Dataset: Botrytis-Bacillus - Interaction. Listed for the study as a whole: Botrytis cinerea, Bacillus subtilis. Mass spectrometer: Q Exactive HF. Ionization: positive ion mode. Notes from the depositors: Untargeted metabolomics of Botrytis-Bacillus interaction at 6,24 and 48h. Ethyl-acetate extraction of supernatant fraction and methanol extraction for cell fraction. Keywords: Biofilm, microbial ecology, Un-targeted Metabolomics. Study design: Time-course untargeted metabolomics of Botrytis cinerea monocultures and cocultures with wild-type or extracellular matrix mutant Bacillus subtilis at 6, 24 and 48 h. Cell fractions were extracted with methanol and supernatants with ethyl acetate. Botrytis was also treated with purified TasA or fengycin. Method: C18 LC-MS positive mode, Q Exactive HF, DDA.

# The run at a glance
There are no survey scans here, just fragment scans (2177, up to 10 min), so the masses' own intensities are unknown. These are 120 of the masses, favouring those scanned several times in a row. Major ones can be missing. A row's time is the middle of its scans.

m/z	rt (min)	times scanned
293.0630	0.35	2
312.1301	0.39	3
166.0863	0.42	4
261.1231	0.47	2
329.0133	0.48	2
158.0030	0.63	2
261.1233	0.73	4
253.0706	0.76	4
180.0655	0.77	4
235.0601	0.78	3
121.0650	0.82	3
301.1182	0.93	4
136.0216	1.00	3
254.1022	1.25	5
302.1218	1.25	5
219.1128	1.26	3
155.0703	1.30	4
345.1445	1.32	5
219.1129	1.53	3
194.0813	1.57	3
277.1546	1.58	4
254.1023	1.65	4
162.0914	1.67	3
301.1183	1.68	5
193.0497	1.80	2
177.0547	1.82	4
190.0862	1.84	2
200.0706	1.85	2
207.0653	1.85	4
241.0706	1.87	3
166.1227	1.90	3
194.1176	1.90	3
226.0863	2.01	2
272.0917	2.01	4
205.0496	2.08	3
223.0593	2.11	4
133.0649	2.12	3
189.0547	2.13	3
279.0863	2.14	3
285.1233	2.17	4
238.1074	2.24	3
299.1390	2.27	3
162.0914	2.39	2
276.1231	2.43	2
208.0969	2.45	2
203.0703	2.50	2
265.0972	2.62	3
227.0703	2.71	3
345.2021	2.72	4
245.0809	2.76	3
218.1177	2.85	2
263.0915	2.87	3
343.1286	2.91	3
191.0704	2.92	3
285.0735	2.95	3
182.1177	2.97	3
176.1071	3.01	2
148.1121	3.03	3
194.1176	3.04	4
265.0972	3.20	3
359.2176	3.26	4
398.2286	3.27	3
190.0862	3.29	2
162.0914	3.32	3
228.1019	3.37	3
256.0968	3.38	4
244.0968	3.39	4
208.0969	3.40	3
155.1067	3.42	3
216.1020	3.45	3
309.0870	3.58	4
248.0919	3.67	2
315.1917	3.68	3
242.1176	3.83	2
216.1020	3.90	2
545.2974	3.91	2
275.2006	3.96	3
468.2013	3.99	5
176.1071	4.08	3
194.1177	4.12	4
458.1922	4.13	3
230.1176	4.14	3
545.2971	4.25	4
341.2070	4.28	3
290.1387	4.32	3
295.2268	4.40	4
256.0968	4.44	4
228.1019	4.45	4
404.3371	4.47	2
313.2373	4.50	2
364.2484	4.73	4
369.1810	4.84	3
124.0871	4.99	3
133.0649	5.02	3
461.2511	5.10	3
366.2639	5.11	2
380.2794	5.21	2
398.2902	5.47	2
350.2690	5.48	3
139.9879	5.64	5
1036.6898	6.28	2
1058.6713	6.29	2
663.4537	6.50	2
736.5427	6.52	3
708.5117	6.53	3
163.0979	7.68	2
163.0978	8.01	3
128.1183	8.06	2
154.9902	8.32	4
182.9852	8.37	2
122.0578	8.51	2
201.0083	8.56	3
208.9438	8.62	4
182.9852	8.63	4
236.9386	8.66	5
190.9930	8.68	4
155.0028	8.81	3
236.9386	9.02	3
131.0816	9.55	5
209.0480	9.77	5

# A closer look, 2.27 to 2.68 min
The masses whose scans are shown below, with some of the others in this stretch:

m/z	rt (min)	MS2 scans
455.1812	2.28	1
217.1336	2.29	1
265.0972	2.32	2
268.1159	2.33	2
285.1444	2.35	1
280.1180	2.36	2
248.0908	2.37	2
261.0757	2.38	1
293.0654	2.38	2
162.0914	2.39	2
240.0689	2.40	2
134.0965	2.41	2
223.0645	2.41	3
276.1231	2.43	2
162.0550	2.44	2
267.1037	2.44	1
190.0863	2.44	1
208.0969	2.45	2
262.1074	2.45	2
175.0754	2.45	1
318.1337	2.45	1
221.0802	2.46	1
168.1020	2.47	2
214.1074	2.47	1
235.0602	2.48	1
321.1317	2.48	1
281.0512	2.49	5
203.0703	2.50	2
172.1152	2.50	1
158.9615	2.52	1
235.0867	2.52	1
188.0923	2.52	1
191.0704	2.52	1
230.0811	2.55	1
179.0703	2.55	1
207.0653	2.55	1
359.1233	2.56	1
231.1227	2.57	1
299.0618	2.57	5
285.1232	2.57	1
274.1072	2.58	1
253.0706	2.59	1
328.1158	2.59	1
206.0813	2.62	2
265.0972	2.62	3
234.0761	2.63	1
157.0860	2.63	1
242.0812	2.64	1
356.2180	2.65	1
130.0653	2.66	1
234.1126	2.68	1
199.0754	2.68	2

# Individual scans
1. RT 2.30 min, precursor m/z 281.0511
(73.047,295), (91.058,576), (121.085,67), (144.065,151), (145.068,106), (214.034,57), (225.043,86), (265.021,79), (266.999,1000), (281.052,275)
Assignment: Reads as siloxane background ion.

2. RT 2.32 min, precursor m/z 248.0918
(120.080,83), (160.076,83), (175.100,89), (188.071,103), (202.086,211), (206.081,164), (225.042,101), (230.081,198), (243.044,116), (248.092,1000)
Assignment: Composition C13H14NO4+; not identified further.
Assigned peaks: 120.080 C8H10N+; 160.076 C10H10NO+ loss of C3H4O3; 175.100 C11H13NO+•; 188.071 C11H10NO2+ loss of C2H4O2; 202.086 C12H12NO2+ loss of CH2O2; 206.081 C11H12NO3+ loss of C2H2O; 230.081 C13H12NO3+ loss of H2O; 248.092 C13H14NO4+ precursor

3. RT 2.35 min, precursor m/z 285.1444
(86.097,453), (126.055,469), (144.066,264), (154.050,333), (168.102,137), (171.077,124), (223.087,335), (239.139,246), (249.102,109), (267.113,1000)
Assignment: Ion formula probably C13H21N2O5+.
Assigned peaks: 86.097 C5H12N+; 126.055 C6H8NO2+; 144.066 C6H10NO3+; 154.050 C7H8NO3+; 168.102 C9H14NO2+; 171.077 C7H11N2O3+; 239.139 C12H19N2O3+ loss of CH2O2
Ranked candidates for C13H20N2O5 [M+H]+: CCC(C)C(NC(=O)CCN1C(=O)CCC1=O)C(=O)O 0.06; CCC(C)C(NC(=O)C(C)N1C(=O)CCC1=O)C(=O)O 0.04; none of these 0.90

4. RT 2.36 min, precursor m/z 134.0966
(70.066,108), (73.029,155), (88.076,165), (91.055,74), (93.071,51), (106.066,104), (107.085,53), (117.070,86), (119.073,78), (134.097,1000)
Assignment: Composition C9H12N+; not identified further.
Assigned peaks: 70.066 C4H8N+ loss of C5H4; 91.055 C7H7+ loss of C2H5N; 93.071 C7H9+ loss of C2H3N; 106.066 C7H8N+ loss of C2H4; 107.085 C8H11+ loss of HCN; 117.070 C9H9+ loss of NH3; 119.073 C8H9N+•; 134.097 C9H12N+ precursor

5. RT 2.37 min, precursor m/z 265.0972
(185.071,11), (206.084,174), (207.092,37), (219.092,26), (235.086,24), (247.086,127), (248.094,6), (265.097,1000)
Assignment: [M+H]+ of C16H12N2O2, probably Perlolyrine, OCc1ccc(-c2nccc3c2[nH]c2ccccc23)o1.
Assigned peaks: 185.071 C11H9N2O+ loss of C5H4O; 206.084 C14H10N2+•; 207.092 C14H11N2+ loss of C2H2O2; 219.092 C15H11N2+ loss of CH2O2; 235.086 C15H11N2O+ loss of CH2O; 247.086 C16H11N2O+ loss of H2O; 265.097 C16H13N2O2+ precursor
Ranked candidates for C16H12N2O2 [M+H]+: Perlolyrine, OCc1ccc(-c2nccc3c2[nH]c2ccccc23)o1 0.74; none of these 0.26

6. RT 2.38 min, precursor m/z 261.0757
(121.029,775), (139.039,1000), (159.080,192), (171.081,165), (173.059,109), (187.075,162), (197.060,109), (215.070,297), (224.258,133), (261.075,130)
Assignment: Ion C14H13O5+, likely [M+H]+ of C14H12O5; structure open.
Assigned peaks: 121.029 C7H5O2+; 139.039 C7H7O3+; 159.080 C11H11O+; 171.081 C12H11O+ loss of C2H2O4; 173.059 C11H9O2+ loss of C3H4O3; 187.075 C12H11O2+ loss of C2H2O3; 197.060 C13H9O2+ loss of CH2O2 + H2O; 215.070 C13H11O3+ loss of CH2O2; 261.075 C14H13O5+ precursor

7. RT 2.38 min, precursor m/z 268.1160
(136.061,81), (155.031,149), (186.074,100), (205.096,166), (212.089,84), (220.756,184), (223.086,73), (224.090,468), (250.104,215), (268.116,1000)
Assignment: Ion C11H19NNaO5+, likely [M+Na]+ of C11H19NO5; structure open. Class: Carboxylic acids and derivatives. A better scan would help confirm this.
Assigned peaks: 136.061 C4H10NO4+; 155.031 C5H8NaO4+; 186.074 C6H13NNaO4+ loss of C5H6O; 212.089 C8H15NNaO4+ loss of C3H4O; 224.090 C9H15NNaO4+ loss of C2H4O; 268.116 C11H19NNaO5+ precursor

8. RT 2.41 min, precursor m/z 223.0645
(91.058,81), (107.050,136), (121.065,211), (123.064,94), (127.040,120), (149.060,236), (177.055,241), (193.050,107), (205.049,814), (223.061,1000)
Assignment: Low-mass fragments fit 121.065 C8H9O+.

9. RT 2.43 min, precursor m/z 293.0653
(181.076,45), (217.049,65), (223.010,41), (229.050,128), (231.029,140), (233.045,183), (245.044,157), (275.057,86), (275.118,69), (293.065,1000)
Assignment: Ion C14H13O7+, likely [M+H]+ of C14H12O7; structure open.
Assigned peaks: 217.049 C12H9O4+ loss of C2H4O3; 229.050 C13H9O4+ loss of CH2O2 + H2O; 231.029 C12H7O5+ loss of C2H6O2; 233.045 C12H9O5+ loss of C2H4O2; 245.044 C13H9O5+ loss of CH4O2; 275.057 C14H11O6+ loss of H2O; 293.065 C14H13O7+ precursor

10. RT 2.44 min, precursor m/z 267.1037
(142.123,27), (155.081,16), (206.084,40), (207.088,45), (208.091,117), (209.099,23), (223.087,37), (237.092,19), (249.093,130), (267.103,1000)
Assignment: Ion formula probably C16H13N2O2+. The selected precursor is its M+2 isotope peak.

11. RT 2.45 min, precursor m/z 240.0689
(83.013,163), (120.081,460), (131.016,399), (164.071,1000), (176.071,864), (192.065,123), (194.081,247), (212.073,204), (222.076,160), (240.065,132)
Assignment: Ion formula probably C11H14NO3S+.
Assigned peaks: 83.013 C4H3O2+; 120.081 C8H10N+; 131.016 C5H7O2S+; 164.071 C9H10NO2+ loss of C2H4OS; 176.071 C10H10NO2+ loss of CH4OS; 192.065 C10H10NO3+ loss of CH4S; 194.081 C10H12NO3+ loss of CH2S

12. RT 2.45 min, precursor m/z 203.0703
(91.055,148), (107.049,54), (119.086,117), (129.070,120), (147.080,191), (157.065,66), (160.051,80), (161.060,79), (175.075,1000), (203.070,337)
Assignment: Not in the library, but it fragments like 4-Methylcoumarin (Cc1cc(=O)oc2ccccc12) offset by +42.0106 = +C2H2O. That gives C12H10O3 ([M+H]+). The scaffold is a hypothesis.
Assigned peaks: 91.055 C7H7+; 147.080 C10H11O+ loss of C2O2; 161.060 C10H9O2+ loss of C2H2O; 175.075 C11H11O2+ loss of CO; 203.070 C12H11O3+ precursor

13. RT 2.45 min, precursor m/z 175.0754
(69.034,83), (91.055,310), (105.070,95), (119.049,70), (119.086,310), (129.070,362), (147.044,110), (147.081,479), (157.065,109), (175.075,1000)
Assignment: Composition C11H11O2+; not identified further.
Assigned peaks: 69.034 C4H5O+; 91.055 C7H7+ loss of C4H4O2; 105.070 C8H9+ loss of C3H2O2; 119.049 C8H7O+ loss of C3H4O; 119.086 C9H11+ loss of C2O2; 129.070 C10H9+ loss of CH2O2; 147.044 C9H7O2+ loss of C2H4; 147.081 C10H11O+ loss of CO; 157.065 C11H9O+ loss of H2O; 175.075 C11H11O2+ precursor

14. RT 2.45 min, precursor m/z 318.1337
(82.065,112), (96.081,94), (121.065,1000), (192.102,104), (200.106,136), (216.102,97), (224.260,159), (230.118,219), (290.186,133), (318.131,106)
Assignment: Ion C17H20NO5+, likely [M+H]+ of C17H19NO5; structure open.
Assigned peaks: 82.065 C5H8N+; 96.081 C6H10N+; 121.065 C8H9O+; 192.102 C11H14NO2+; 216.102 C13H14NO2+; 230.118 C14H16NO2+ loss of C3H4O3; 318.131 C17H20NO5+ precursor

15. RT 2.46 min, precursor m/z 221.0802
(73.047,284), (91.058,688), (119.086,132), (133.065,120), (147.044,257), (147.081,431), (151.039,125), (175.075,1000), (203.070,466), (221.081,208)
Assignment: Composition C12H13O4+; not identified further.
Assigned peaks: 119.086 C9H11+; 133.065 C9H9O+ loss of C3H4O3; 147.044 C9H7O2+ loss of C3H6O2; 147.081 C10H11O+ loss of C2H2O3; 151.039 C8H7O3+ loss of C4H6O; 175.075 C11H11O2+ loss of CH2O2; 203.070 C12H11O3+ loss of H2O; 221.081 C12H13O4+ precursor

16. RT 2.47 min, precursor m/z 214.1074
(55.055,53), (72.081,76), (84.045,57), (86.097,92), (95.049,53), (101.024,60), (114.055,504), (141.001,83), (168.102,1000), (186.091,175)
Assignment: Composition C10H16NO4+; not identified further.
Assigned peaks: 55.055 C4H7+; 72.081 C4H10N+; 84.045 C4H6NO+; 86.097 C5H12N+; 95.049 C6H7O+; 101.024 C4H5O3+; 114.055 C5H8NO2+; 168.102 C9H14NO2+ loss of CH2O2

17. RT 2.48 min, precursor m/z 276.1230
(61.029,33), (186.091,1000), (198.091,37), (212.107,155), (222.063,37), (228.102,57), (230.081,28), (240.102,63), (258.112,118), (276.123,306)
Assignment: Composition C15H18NO4+; not identified further.
Assigned peaks: 186.091 C12H12NO+ loss of C3H6O3; 212.107 C14H14NO+ loss of CH2O2 + H2O; 228.102 C14H14NO2+ loss of CH4O2; 240.102 C15H14NO2+ loss of 2 H2O; 258.112 C15H16NO3+ loss of H2O; 276.123 C15H18NO4+ precursor

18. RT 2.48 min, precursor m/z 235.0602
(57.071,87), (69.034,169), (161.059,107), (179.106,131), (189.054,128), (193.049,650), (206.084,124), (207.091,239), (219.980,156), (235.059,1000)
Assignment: Ion C12H11O5+, likely [M+H]+ of C12H10O5; structure open.
Assigned peaks: 69.034 C4H5O+; 161.059 C10H9O2+ loss of C2H2O3; 189.054 C11H9O3+ loss of CH2O2; 193.049 C10H9O4+ loss of C2H2O; 235.059 C12H11O5+ precursor

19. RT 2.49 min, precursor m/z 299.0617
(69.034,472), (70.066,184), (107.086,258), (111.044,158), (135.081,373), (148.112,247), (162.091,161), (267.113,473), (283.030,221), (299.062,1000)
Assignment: Unknown.

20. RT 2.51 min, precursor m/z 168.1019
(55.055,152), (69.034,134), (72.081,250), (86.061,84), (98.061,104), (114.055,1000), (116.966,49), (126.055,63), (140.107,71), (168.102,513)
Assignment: Composition C9H14NO2+; not identified further.
Assigned peaks: 55.055 C4H7+; 69.034 C4H5O+ loss of C5H9NO; 72.081 C4H10N+ loss of C5H4O2; 86.061 C4H8NO+ loss of C5H6O; 98.061 C5H8NO+ loss of C4H6O; 114.055 C5H8NO2+ loss of C4H6; 126.055 C6H8NO2+ loss of C3H6; 140.107 C8H14NO+ loss of CO; 168.102 C9H14NO2+ precursor
Ranked candidates for C9H15NO3 [M+H-H2O]+: 1-(2-hydroxybutyl)-3-methylpyrrolidine-2,5-dione, CCC(O)CN1C(=O)CC(C)C1=O 0.13; CC1CC(=O)N(C(C)(C)CO)C1=O 0.03; none of these 0.84

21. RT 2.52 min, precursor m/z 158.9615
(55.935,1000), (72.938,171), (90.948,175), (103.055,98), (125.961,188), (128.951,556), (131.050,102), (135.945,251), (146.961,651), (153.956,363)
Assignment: Reads as salt cluster ion.

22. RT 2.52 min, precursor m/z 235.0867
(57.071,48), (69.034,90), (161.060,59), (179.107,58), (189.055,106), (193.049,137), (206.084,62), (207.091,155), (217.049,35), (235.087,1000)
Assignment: Ion formula probably C15H11N2O+.

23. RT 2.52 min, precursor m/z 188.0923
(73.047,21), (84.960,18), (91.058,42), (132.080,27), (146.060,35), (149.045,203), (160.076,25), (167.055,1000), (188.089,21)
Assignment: Reads as siloxane background ion.

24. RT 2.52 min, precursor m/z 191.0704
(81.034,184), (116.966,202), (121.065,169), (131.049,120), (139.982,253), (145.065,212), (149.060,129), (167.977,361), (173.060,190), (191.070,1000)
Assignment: Composition C11H11O3+; not identified further.
Assigned peaks: 81.034 C5H5O+; 121.065 C8H9O+ loss of C3H2O2; 131.049 C9H7O+ loss of C2H4O2; 145.065 C10H9O+ loss of CH2O2; 149.060 C9H9O2+ loss of C2H2O; 173.060 C11H9O2+ loss of H2O; 191.070 C11H11O3+ precursor

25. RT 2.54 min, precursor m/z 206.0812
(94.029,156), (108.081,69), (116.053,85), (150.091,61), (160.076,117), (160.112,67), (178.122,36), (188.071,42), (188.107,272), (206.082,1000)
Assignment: Composition C11H12NO3+; not identified further.

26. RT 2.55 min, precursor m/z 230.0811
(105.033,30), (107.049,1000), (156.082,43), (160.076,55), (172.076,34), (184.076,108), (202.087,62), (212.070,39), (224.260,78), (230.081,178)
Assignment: Composition C13H12NO3+; not identified further.
Assigned peaks: 107.049 C7H7O+; 156.082 C11H10N+ loss of C2H2O3; 160.076 C10H10NO+ loss of C3H2O2; 184.076 C12H10NO+ loss of CH2O2; 202.087 C12H12NO2+ loss of CO; 230.081 C13H12NO3+ precursor

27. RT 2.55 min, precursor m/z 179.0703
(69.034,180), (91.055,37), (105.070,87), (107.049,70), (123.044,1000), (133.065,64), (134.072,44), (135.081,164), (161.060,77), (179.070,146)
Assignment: Composition C10H11O3+; not identified further.
Assigned peaks: 69.034 C4H5O+; 105.070 C8H9+ loss of C2H2O3; 107.049 C7H7O+ loss of C3H4O2; 123.044 C7H7O2+ loss of C3H4O; 133.065 C9H9O+ loss of CH2O2; 135.081 C9H11O+ loss of CO2; 161.060 C10H9O2+ loss of H2O; 179.070 C10H11O3+ precursor

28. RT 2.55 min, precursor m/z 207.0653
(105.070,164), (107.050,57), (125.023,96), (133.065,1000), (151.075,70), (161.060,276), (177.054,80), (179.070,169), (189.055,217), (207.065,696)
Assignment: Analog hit: Caffeic acid | O=C(O)C=Cc1ccc(O)c(O)c1 | [M+H-H2O]+ | delta +44.0262 | +C2H4O. That gives C11H11O4+. The formula is firmer than the structure.
Assigned peaks: 107.050 C7H7O+; 133.065 C9H9O+ loss of C2H2O3; 151.075 C9H11O2+ loss of C2O2; 161.060 C10H9O2+ loss of CH2O2; 179.070 C10H11O3+ loss of CO; 189.055 C11H9O3+ loss of H2O; 207.065 C11H11O4+ precursor

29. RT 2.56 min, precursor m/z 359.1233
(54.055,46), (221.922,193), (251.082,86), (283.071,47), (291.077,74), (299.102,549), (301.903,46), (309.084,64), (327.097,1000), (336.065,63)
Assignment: Losses from the precursor: CH4O to 327.097, C2H4O2 to 299.102. Formula candidates: C14H25NaO7P+ 0.23.

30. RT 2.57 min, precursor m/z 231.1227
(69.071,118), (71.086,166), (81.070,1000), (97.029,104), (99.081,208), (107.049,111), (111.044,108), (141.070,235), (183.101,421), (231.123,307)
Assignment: Losses from the precursor: C5H8O4 to 99.081, C6H10O5 to 69.071. Low-mass fragments fit 111.044 C6H7O2+, 99.081 C6H11O+, 97.029 C5H5O2+, 81.070 C6H9+.

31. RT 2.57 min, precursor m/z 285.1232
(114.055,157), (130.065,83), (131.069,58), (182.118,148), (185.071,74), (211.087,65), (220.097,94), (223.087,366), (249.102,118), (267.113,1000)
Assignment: Ion C16H17N2O3+, likely [M+H]+ of C16H16N2O3; structure open.
Assigned peaks: 114.055 C5H8NO2+; 130.065 C9H8N+; 185.071 C11H9N2O+; 211.087 C13H11N2O+ loss of C3H6O2; 220.097 C12H14NO3+ loss of C4H3N; 223.087 C14H11N2O+ loss of C2H6O2; 249.102 C16H13N2O+ loss of 2 H2O; 267.113 C16H15N2O2+ loss of H2O

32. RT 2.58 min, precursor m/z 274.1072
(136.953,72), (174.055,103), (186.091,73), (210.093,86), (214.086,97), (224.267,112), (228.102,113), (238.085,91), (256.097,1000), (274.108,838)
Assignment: Ion C15H16NO4+, likely [M+H]+ of C15H15NO4; structure open.
Assigned peaks: 174.055 C10H8NO2+; 186.091 C12H12NO+ loss of C3H4O3; 228.102 C14H14NO2+ loss of CH2O2; 256.097 C15H14NO3+ loss of H2O; 274.108 C15H16NO4+ precursor
Ranked candidates for C15H15NO4 [M+H]+: 2-(1-ethyl-4-oxo-9H-pyrano[3,4-b]indol-1-yl)acetic acid, CCC1(CC(=O)O)OCC(=O)c2c1[nH]c1ccccc21 0.07; 5-[(1,4-dioxonaphthalen-2-yl)amino]pentanoic acid, O=C(O)CCCCNC1=CC(=O)c2ccccc2C1=O 0.04; none of these 0.89

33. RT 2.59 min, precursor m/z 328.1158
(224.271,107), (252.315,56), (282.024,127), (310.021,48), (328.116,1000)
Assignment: Composition C16H19NNaO5+; not identified further. Another ion of the same compound would help confirm this.

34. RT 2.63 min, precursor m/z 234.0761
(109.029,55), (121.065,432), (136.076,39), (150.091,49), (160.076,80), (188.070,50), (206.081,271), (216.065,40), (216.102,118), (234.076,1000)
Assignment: Composition C12H12NO4+; not identified further.
Assigned peaks: 109.029 C6H5O2+; 121.065 C8H9O+; 136.076 C8H10NO+ loss of C4H2O3; 150.091 C9H12NO+ loss of C3O3; 160.076 C10H10NO+ loss of C2H2O3; 188.070 C11H10NO2+ loss of CH2O2; 206.081 C11H12NO3+ loss of CO; 234.076 C12H12NO4+ precursor

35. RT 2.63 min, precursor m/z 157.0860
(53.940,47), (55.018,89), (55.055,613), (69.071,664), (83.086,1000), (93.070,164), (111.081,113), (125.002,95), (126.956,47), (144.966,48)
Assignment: Composition C8H13O3+; not identified further.
Assigned peaks: 55.018 C3H3O+; 55.055 C4H7+; 69.071 C5H9+ loss of C3H4O3; 83.086 C6H11+ loss of C2H2O3; 93.070 C7H9+ loss of CH2O2 + H2O; 111.081 C7H11O+ loss of CH2O2

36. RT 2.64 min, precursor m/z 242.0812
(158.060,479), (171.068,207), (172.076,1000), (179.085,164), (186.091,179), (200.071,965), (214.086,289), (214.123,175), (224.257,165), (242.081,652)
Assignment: Ion C14H12NO3+, likely [M+H]+ of C14H11NO3; structure open.
Assigned peaks: 158.060 C10H8NO+ loss of C4H4O2; 171.068 C11H9NO+•; 172.076 C11H10NO+ loss of C3H2O2; 186.091 C12H12NO+ loss of C2O2; 200.071 C12H10NO2+ loss of C2H2O; 214.086 C13H12NO2+ loss of CO; 242.081 C14H12NO3+ precursor

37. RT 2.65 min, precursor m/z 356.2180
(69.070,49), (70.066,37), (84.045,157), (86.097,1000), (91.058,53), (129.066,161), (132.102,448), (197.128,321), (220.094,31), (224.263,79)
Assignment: Composition C17H30N3O5+; not identified further.
Assigned peaks: 69.070 C5H9+; 84.045 C4H6NO+; 86.097 C5H12N+; 129.066 C5H9N2O2+; 132.102 C6H14NO2+; 197.128 C10H17N2O2+

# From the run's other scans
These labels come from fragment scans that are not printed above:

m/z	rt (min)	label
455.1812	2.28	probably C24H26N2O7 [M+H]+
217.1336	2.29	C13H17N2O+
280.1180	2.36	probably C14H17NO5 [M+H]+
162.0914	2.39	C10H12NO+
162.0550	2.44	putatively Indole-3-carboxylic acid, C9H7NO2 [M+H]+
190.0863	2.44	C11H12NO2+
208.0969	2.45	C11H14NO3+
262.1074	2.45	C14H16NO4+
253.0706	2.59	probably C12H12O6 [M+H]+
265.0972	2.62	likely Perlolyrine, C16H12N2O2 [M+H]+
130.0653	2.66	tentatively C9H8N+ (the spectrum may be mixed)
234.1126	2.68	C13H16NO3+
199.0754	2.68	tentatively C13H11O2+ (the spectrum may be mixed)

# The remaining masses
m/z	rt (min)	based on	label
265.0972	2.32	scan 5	likely Perlolyrine, C16H12N2O2 [M+H]+
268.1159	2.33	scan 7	probably C11H19NO5 [M+Na]+
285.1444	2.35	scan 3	tentatively C13H21N2O5+
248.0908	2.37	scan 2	C13H14NO4+
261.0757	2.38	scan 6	probably C14H12O5 [M+H]+
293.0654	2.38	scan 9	probably C14H12O7 [M+H]+
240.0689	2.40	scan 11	tentatively C11H14NO3S+
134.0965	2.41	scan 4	C9H12N+
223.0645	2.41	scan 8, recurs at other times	not assigned (perhaps background, or a peak's tail)
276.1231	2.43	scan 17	C15H18NO4+
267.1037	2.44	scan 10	perhaps an isotope peak of C16H13N2O2+
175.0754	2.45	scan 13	C11H11O2+
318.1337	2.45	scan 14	probably C17H19NO5 [M+H]+
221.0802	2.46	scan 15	C12H13O4+
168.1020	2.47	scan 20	C9H14NO2+
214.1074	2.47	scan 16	C10H16NO4+
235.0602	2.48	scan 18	probably C12H10O5 [M+H]+
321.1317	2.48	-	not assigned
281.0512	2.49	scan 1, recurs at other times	probably a siloxane background ion (perhaps background, or a peak's tail)
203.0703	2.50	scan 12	probably C12H10O3 [M+H]+
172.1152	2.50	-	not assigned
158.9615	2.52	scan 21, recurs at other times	probably a salt cluster ion (perhaps background, or a peak's tail)
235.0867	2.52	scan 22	tentatively C15H11N2O+
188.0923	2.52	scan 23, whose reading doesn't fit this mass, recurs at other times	not assigned (perhaps background, or a peak's tail)
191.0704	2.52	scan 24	C11H11O3+
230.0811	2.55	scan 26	C13H12NO3+
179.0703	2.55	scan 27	C10H11O3+
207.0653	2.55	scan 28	C11H11O4+
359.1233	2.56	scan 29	not assigned
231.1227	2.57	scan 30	not assigned
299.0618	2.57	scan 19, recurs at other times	not assigned (perhaps background, or a peak's tail)
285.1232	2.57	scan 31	probably C16H16N2O3 [M+H]+
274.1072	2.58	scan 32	probably C15H15NO4 [M+H]+
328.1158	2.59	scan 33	probably C16H19NNaO5+
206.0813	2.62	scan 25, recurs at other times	probably C11H12NO3+ (perhaps background, or a peak's tail)
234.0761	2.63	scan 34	C12H12NO4+
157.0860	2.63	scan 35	C8H13O3+
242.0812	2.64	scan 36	probably C14H11NO3 [M+H]+
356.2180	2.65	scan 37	C17H30N3O5+